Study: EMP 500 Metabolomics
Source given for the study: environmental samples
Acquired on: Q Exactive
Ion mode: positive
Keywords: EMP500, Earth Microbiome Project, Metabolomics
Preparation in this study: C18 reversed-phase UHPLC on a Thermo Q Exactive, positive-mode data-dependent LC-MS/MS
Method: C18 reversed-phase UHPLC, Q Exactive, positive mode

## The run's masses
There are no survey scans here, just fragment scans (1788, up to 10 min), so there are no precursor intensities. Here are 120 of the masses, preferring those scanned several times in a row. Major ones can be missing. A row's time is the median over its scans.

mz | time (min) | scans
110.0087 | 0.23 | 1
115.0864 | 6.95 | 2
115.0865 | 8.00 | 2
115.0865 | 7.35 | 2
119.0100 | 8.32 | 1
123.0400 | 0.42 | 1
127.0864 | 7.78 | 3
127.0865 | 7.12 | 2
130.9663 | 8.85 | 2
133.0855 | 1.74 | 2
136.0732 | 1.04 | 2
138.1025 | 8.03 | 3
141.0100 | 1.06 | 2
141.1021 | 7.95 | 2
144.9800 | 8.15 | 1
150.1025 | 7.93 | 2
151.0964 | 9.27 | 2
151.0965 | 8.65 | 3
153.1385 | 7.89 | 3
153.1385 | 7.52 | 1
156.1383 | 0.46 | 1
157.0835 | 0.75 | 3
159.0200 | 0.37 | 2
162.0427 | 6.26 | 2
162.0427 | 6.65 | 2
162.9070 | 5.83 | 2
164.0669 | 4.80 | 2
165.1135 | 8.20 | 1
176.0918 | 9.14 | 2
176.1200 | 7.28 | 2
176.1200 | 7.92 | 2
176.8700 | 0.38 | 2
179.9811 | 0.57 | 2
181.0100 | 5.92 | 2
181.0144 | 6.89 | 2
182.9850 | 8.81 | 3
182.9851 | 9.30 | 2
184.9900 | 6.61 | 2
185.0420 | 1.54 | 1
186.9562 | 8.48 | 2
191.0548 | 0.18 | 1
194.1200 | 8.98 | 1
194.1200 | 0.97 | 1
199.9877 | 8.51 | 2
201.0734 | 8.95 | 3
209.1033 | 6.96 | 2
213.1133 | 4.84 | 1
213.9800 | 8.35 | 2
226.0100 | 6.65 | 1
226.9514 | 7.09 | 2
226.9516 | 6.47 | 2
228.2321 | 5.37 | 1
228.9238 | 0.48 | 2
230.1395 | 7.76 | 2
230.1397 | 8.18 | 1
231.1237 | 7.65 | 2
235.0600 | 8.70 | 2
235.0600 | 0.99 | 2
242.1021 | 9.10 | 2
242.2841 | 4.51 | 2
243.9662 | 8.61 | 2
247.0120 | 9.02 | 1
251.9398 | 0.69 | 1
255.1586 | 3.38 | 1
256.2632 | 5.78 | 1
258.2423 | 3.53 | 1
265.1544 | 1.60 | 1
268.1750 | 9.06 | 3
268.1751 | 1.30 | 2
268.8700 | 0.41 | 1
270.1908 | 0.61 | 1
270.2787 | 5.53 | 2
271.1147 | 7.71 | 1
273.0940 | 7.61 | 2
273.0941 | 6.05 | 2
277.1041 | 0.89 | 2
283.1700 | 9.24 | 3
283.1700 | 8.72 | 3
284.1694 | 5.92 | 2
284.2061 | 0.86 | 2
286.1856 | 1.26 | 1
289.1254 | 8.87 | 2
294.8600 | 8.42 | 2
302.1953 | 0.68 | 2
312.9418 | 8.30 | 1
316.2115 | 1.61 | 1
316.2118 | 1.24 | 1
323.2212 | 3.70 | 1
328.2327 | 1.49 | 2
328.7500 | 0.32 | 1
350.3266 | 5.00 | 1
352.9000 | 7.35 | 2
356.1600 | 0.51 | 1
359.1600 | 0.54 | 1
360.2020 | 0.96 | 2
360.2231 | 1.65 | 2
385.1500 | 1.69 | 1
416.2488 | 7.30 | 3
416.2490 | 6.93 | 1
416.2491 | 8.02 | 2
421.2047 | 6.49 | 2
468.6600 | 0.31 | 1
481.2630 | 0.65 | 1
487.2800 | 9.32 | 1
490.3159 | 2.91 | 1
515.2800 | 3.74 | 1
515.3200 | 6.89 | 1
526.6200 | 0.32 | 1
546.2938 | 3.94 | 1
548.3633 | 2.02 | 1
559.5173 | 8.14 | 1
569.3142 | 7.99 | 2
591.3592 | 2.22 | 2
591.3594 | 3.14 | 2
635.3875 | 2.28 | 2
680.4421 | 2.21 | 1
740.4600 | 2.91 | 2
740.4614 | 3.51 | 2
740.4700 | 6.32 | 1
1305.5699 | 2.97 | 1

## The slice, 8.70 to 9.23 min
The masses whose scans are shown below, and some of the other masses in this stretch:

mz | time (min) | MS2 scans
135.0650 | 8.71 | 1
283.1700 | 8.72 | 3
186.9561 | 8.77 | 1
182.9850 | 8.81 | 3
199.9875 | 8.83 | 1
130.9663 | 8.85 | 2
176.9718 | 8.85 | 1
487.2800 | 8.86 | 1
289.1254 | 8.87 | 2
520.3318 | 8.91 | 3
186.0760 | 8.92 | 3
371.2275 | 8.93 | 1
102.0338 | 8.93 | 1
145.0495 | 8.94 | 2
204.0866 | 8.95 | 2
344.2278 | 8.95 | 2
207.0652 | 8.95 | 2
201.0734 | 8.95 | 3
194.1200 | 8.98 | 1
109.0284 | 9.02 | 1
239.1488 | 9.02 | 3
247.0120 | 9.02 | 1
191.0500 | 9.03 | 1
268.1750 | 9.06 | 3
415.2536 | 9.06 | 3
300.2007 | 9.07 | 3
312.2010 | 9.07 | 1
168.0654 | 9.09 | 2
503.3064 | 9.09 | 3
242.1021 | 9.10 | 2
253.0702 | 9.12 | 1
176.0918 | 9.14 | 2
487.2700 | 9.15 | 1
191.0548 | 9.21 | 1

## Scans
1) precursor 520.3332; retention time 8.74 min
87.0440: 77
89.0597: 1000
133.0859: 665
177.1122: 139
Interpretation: [M+NH4]+ of undecaethylene glycol (C22H46O12); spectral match. OCCOCCOCCOCCOCCOCCOCCOCCOCCOCCOCCO A positional isomer or stereoisomer could give the same spectrum.
Annotated peaks:
- 89.0597 C4H9O2+ (*CCOCCO)
- 87.0440 C4H7O2+

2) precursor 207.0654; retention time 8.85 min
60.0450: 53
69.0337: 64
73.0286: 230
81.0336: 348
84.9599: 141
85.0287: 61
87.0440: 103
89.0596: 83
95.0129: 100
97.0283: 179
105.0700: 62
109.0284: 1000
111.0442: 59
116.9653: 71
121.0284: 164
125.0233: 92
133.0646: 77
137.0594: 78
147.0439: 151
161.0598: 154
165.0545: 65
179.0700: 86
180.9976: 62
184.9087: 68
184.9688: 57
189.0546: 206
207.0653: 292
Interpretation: The ion is C11H11O4+. (p = 1.00).
Annotated peaks:
- 207.0653 C11H11O4+ precursor
- 189.0546 C11H9O3+ (H2O lost)
- 179.0700 C10H11O3+ (CO lost)
- 165.0545 C9H9O3+ (C2H2O lost)
- 161.0598 C10H9O2+ (CH2O2 lost)
- 147.0439 C9H7O2+ (C2H4O2 lost)
- 137.0594 C8H9O2+ (C3H2O2 lost)
- 133.0646 C9H9O+ (C2H2O3 lost)
- 125.0233 C6H5O3+ (C5H6O lost)
- 121.0284 C7H5O2+ (C4H6O2 lost)
- 111.0442 C6H7O2+ (C5H4O2 lost)
- 109.0284 C6H5O2+ (C5H6O2 lost)
- 105.0700 C8H9+
- 97.0283 C5H5O2+
- 95.0129 C5H3O2+
- 87.0440 C4H7O2+
- 85.0287 C4H5O2+
- 81.0336 C5H5O+
- 73.0286 C3H5O2+
- 69.0337 C4H5O+

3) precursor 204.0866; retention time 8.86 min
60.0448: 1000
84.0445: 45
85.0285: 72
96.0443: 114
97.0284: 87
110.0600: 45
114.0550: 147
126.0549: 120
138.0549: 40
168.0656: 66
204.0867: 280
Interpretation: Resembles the [M+H-H2O]+ spectrum of Glucosamine (NC1C(O)OC(CO)C(O)C1O, m/z 162.0761); the precursor differs by +C2H2O. That gives C8H14NO5+. Treat the relationship as a lead only.
Annotated peaks:
- 204.0867 C8H14NO5+ precursor
- 168.0656 C8H10NO3+ (2 H2O lost)
- 138.0549 C7H8NO2+
- 126.0549 C6H8NO2+ (C2H6O3 lost)
- 114.0550 C5H8NO2+ (C3H6O3 lost)
- 110.0600 C6H8NO+ (C2H6O4 lost)
- 97.0284 C5H5O2+
- 96.0443 C5H6NO+
- 85.0285 C4H5O2+
- 84.0445 C4H6NO+
- 60.0448 C2H6NO+

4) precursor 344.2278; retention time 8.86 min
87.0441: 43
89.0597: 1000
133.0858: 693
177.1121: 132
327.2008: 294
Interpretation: [M+NH4]+ of C14H30O8: heptaethylene glycol, OCCOCCOCCOCCOCCOCCOCCO. (p = 0.96).
Annotated peaks:
- 327.2008 C14H31O8+ (NH3 lost)
- 89.0597 C4H9O2+ (*CCOCCO)
- 87.0441 C4H7O2+
Possible structures for C14H30O8 [M+NH4]+ (probability):
- heptaethylene glycol, OCCOCCOCCOCCOCCOCCOCCO (0.96)
- none of these (0.04)

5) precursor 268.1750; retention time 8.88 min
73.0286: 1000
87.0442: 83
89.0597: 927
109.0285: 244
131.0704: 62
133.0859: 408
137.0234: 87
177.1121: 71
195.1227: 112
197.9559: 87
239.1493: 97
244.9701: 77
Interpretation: Ion C11H26NO6+, likely [M+NH4]+ of C11H22O6; structure open. (p = 0.95).
Annotated peaks:
- 239.1493 C10H23O6+ (CH3N lost)
- 195.1227 C8H19O5+ (C3H7NO lost)
- 131.0704 C6H11O3+
- 109.0285 C6H5O2+
- 89.0597 C4H9O2+
- 87.0442 C4H7O2+
- 73.0286 C3H5O2+
Possible structures for C11H22O6 [M+NH4]+ (probability):
- CCOCCOCCOCCOCCOC=O (in silico) (0.10)
- 3-[2-[2-[2-(2-hydroxyethoxy)ethoxy]ethoxy]ethoxy]propanal, O=CCCOCCOCCOCCOCCO (0.09)
- 2-[2-[2-[2-(oxiran-2-ylmethoxy)ethoxy]ethoxy]ethoxy]ethanol, OCCOCCOCCOCCOCC1CO1 (0.04)
- none of these (0.77)

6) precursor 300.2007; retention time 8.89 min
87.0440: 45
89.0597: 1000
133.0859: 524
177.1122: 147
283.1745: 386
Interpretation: [M+NH4]+ of C12H26O7: Hexaethylene glycol, OCCOCCOCCOCCOCCOCCO. (p = 0.95). Class: Organooxygen compounds.
Annotated peaks:
- 283.1745 C12H27O7+ (NH3 lost)
- 89.0597 C4H9O2+ (*CCOCCO)
- 87.0440 C4H7O2+
Possible structures for C12H26O7 [M+NH4]+ (probability):
- Hexaethylene glycol, OCCOCCOCCOCCOCCOCCO (0.95)
- none of these (0.05)

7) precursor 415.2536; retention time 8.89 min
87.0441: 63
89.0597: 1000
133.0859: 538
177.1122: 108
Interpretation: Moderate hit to Nonaethylene glycol, OCCOCCOCCOCCOCCOCCOCCOCCOCCO; C18H38O10 as [M+H]+. The formula is firmer than the structure.
Annotated peaks:
- 89.0597 C4H9O2+
- 87.0441 C4H7O2+

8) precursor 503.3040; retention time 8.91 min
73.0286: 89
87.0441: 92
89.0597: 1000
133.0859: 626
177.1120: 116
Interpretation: [M+H]+ of undecaethylene glycol (C22H46O12); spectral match. OCCOCCOCCOCCOCCOCCOCCOCCOCCOCCOCCO.
Annotated peaks:
- 89.0597 C4H9O2+ (*CCOCCO)
- 87.0441 C4H7O2+

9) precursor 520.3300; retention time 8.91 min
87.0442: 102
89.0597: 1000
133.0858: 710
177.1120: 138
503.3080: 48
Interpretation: [M+NH4]+ of C22H46O12: undecaethylene glycol, OCCOCCOCCOCCOCCOCCOCCOCCOCCOCCOCCO. (p = 0.96).
Annotated peaks:
- 503.3080 C22H47O12+ (NH3 lost)
- 89.0597 C4H9O2+ (*CCOCCO)
- 87.0442 C4H7O2+
Possible structures for C22H46O12 [M+NH4]+ (probability):
- undecaethylene glycol, OCCOCCOCCOCCOCCOCCOCCOCCOCCOCCOCCO (0.96)
- none of these (0.04)

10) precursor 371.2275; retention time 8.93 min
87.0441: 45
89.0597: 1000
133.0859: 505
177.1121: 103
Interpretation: The ion is C16H35O9+. (p = 0.99). Class: Organooxygen compounds.
Annotated peaks:
- 89.0597 C4H9O2+
- 87.0441 C4H7O2+

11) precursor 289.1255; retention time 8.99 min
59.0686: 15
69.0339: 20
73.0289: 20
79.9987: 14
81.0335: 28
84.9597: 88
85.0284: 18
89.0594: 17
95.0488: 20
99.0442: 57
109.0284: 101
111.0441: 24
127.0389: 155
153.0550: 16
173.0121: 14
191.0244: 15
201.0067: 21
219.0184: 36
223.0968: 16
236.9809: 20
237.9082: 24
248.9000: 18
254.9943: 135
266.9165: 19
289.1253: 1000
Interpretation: Ion C11H22NaO7+, likely [M+Na]+ of C11H22O7; structure open. This ion alone may not settle the call. (p = 0.93).
Annotated peaks:
- 289.1253 C11H22NaO7+ precursor
- 153.0550 C8H9O3+
- 127.0389 C6H7O3+
- 111.0441 C6H7O2+
- 109.0284 C6H5O2+
- 99.0442 C5H7O2+
- 95.0488 C6H7O+
- 89.0594 C4H9O2+
- 85.0284 C4H5O2+
- 81.0335 C5H5O+
- 73.0289 C3H5O2+
- 69.0339 C4H5O+

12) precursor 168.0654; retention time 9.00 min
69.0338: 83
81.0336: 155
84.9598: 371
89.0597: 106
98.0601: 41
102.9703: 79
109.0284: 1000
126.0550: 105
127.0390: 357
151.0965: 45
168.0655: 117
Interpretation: The ion is C8H10NO3+. (p = 0.98).
Annotated peaks:
- 168.0655 C8H10NO3+ precursor
- 127.0390 C6H7O3+ (C2H3N lost)
- 126.0550 C6H8NO2+ (C2H2O lost)
- 109.0284 C6H5O2+ (C2H5NO lost)
- 98.0601 C5H8NO+ (C3H2O2 lost)
- 81.0336 C5H5O+ (C3H5NO2 lost)
- 69.0338 C4H5O+ (C4H5NO2 lost)

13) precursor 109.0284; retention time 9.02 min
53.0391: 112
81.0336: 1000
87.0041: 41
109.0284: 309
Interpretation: The ion is C6H5O2+. (p = 1.00).
Annotated peaks:
- 109.0284 C6H5O2+ precursor
- 81.0336 C5H5O+ (CO lost)
- 53.0391 C4H5+ (C2O2 lost)

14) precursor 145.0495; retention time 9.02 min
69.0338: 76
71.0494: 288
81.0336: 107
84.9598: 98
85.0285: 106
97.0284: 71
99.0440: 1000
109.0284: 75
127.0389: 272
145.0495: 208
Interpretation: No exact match. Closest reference: Monomethyl glutaric acid, COC(=O)CCCC(=O)O ([M+H-H2O]+ 129.0546), shifted by +15.9949 (+O). Ion formula C6H9O4+. Probably an extra oxygen (hydroxylated or oxidized form); the site is not known. The link is tentative.
Annotated peaks:
- 145.0495 C6H9O4+ precursor
- 127.0389 C6H7O3+ (H2O lost)
- 99.0440 C5H7O2+ (CH2O2 lost)
- 97.0284 C5H5O2+ (CH4O2 lost)
- 85.0285 C4H5O2+ (C2H4O2 lost)
- 81.0336 C5H5O+ (CH2O2 + H2O lost)
- 71.0494 C4H7O+ (C2H2O3 lost)
- 69.0338 C4H5O+ (C2H4O3 lost)

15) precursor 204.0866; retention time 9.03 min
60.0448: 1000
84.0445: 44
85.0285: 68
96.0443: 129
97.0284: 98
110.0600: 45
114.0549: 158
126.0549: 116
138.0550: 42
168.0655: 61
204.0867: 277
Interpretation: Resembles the [M+H-H2O]+ spectrum of Glucosamine (NC1C(O)OC(CO)C(O)C1O, m/z 162.0761); the precursor differs by +C2H2O. That gives C8H14NO5+. The scaffold is a hypothesis.
Annotated peaks:
- 204.0867 C8H14NO5+ precursor
- 168.0655 C8H10NO3+ (2 H2O lost)
- 138.0550 C7H8NO2+
- 126.0549 C6H8NO2+ (C2H6O3 lost)
- 114.0549 C5H8NO2+ (C3H6O3 lost)
- 110.0600 C6H8NO+ (C2H6O4 lost)
- 97.0284 C5H5O2+
- 96.0443 C5H6NO+
- 85.0285 C4H5O2+
- 84.0445 C4H6NO+
- 60.0448 C2H6NO+

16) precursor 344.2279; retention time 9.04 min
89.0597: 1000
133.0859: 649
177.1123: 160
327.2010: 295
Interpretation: [M+NH4]+ of C14H30O8: heptaethylene glycol, OCCOCCOCCOCCOCCOCCOCCO. (p = 0.96).
Annotated peaks:
- 327.2010 C14H31O8+ (NH3 lost)
- 89.0597 C4H9O2+ (*CCOCCO)
Possible structures for C14H30O8 [M+NH4]+ (probability):
- heptaethylene glycol, OCCOCCOCCOCCOCCOCCOCCO (0.96)
- none of these (0.04)

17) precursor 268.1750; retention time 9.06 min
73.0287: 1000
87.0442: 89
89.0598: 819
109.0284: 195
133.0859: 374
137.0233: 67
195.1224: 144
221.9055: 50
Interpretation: Ion C11H26NO6+, likely [M+NH4]+ of C11H22O6; structure open. (p = 0.96).
Annotated peaks:
- 195.1224 C8H19O5+ (C3H7NO lost)
- 109.0284 C6H5O2+
- 89.0598 C4H9O2+
- 87.0442 C4H7O2+
- 73.0287 C3H5O2+
Possible structures for C11H22O6 [M+NH4]+ (probability):
- CCOCCOCCOCCOCCOC=O (in silico) (0.10)
- 3-[2-[2-[2-(2-hydroxyethoxy)ethoxy]ethoxy]ethoxy]propanal, O=CCCOCCOCCOCCOCCO (0.09)
- 2-[2-[2-[2-(oxiran-2-ylmethoxy)ethoxy]ethoxy]ethoxy]ethanol, OCCOCCOCCOCCOCC1CO1 (0.04)
- none of these (0.77)

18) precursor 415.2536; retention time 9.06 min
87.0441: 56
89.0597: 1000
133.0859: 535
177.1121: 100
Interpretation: Tentative: Nonaethylene glycol (C18H38O10, [M+H]+), OCCOCCOCCOCCOCCOCCOCCOCCOCCO, or a close isomer.
Annotated peaks:
- 89.0597 C4H9O2+
- 87.0441 C4H7O2+

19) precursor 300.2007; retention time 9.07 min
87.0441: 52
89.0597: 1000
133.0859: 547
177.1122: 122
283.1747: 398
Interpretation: [M+NH4]+ of C12H26O7: Hexaethylene glycol, OCCOCCOCCOCCOCCOCCO. (p = 0.95).
Annotated peaks:
- 283.1747 C12H27O7+ (NH3 lost)
- 89.0597 C4H9O2+ (*CCOCCO)
- 87.0441 C4H7O2+
Possible structures for C12H26O7 [M+NH4]+ (probability):
- Hexaethylene glycol, OCCOCCOCCOCCOCCOCCO (0.95)
- none of these (0.05)

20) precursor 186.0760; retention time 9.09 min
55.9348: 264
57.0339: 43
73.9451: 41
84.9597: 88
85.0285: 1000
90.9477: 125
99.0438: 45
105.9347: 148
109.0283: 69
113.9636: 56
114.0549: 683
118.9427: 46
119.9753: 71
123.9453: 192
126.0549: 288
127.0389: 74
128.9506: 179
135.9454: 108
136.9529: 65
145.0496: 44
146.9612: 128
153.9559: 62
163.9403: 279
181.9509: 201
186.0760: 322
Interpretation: The ion is C8H12NO4+. (p = 0.99).
Annotated peaks:
- 186.0760 C8H12NO4+ precursor
- 145.0496 C6H9O4+ (C2H3N lost)
- 127.0389 C6H7O3+ (C2H5NO lost)
- 126.0549 C6H8NO2+ (C2H4O2 lost)
- 114.0549 C5H8NO2+ (C3H4O2 lost)
- 109.0283 C6H5O2+ (C2H7NO2 lost)
- 99.0438 C5H7O2+ (C3H5NO2 lost)
- 85.0285 C4H5O2+
- 57.0339 C3H5O+

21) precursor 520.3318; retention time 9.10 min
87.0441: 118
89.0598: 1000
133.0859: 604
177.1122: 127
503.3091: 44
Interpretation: Neutral formula C22H46O12 ([M+NH4]+); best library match undecaethylene glycol, SMILES OCCOCCOCCOCCOCCOCCOCCOCCOCCOCCOCCO.
Annotated peaks:
- 89.0598 C4H9O2+ (*CCOCCO)
- 87.0441 C4H7O2+

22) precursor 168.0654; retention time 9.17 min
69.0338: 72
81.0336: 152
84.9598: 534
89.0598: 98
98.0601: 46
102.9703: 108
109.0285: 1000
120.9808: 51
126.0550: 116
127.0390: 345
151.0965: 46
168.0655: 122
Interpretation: The ion is C8H10NO3+. (p = 0.98).
Annotated peaks:
- 168.0655 C8H10NO3+ precursor
- 127.0390 C6H7O3+ (C2H3N lost)
- 126.0550 C6H8NO2+ (C2H2O lost)
- 109.0285 C6H5O2+ (C2H5NO lost)
- 98.0601 C5H8NO+ (C3H2O2 lost)
- 81.0336 C5H5O+ (C3H5NO2 lost)
- 69.0338 C4H5O+ (C4H5NO2 lost)

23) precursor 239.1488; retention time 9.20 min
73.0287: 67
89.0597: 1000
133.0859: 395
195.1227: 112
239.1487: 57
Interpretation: The ion is C10H23O6+. (p = 1.00).
Annotated peaks:
- 239.1487 C10H23O6+ precursor
- 195.1227 C8H19O5+ (C2H4O lost)
- 89.0597 C4H9O2+
- 73.0287 C3H5O2+

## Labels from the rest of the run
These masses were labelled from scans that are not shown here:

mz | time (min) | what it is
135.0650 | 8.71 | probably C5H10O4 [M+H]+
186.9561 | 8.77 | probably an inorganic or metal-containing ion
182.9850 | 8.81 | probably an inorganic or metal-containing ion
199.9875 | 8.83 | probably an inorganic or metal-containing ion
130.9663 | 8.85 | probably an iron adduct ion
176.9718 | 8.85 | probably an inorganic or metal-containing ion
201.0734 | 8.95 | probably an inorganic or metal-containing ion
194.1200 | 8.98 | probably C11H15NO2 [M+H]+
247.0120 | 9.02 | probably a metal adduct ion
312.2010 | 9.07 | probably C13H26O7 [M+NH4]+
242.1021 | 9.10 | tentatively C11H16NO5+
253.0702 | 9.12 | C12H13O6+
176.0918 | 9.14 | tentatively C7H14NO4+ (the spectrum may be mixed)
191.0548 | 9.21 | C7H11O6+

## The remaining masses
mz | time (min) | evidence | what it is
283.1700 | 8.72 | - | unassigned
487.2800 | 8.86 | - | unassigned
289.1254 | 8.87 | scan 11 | probably C11H22O7 [M+Na]+
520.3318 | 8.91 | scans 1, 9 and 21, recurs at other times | putatively undecaethylene glycol, C22H46O12 [M+NH4]+, usually a lab contaminant (perhaps background, or a peak's tail)
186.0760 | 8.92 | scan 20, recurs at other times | C8H12NO4+ (perhaps background, or a peak's tail)
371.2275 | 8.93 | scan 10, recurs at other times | C16H35O9+ (perhaps background, or a peak's tail)
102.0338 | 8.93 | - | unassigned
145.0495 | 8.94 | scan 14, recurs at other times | C6H9O4+ (perhaps background, or a peak's tail)
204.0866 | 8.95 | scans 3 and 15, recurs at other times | C8H14NO5+ (perhaps background, or a peak's tail)
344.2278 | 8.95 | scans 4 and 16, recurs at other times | heptaethylene glycol, C14H30O8 [M+NH4]+, usually a lab contaminant (perhaps background, or a peak's tail)
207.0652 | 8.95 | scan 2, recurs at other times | C11H11O4+ (perhaps background, or a peak's tail)
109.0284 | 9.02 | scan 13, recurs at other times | C6H5O2+ (perhaps background, or a peak's tail)
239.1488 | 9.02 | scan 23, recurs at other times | C10H23O6+ (perhaps background, or a peak's tail)
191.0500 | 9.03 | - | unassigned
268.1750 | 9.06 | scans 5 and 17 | probably C11H22O6 [M+NH4]+
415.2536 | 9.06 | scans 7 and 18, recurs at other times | tentatively Nonaethylene glycol or an isomer, C18H38O10 [M+H]+, usually a lab contaminant (perhaps background, or a peak's tail)
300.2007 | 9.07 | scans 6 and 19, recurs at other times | Hexaethylene glycol, C12H26O7 [M+NH4]+, usually a lab contaminant (perhaps background, or a peak's tail)
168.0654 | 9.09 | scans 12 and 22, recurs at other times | C8H10NO3+ (perhaps background, or a peak's tail)
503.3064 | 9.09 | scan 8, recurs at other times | putatively undecaethylene glycol, C22H46O12 [M+H]+, usually a lab contaminant (perhaps background, or a peak's tail)
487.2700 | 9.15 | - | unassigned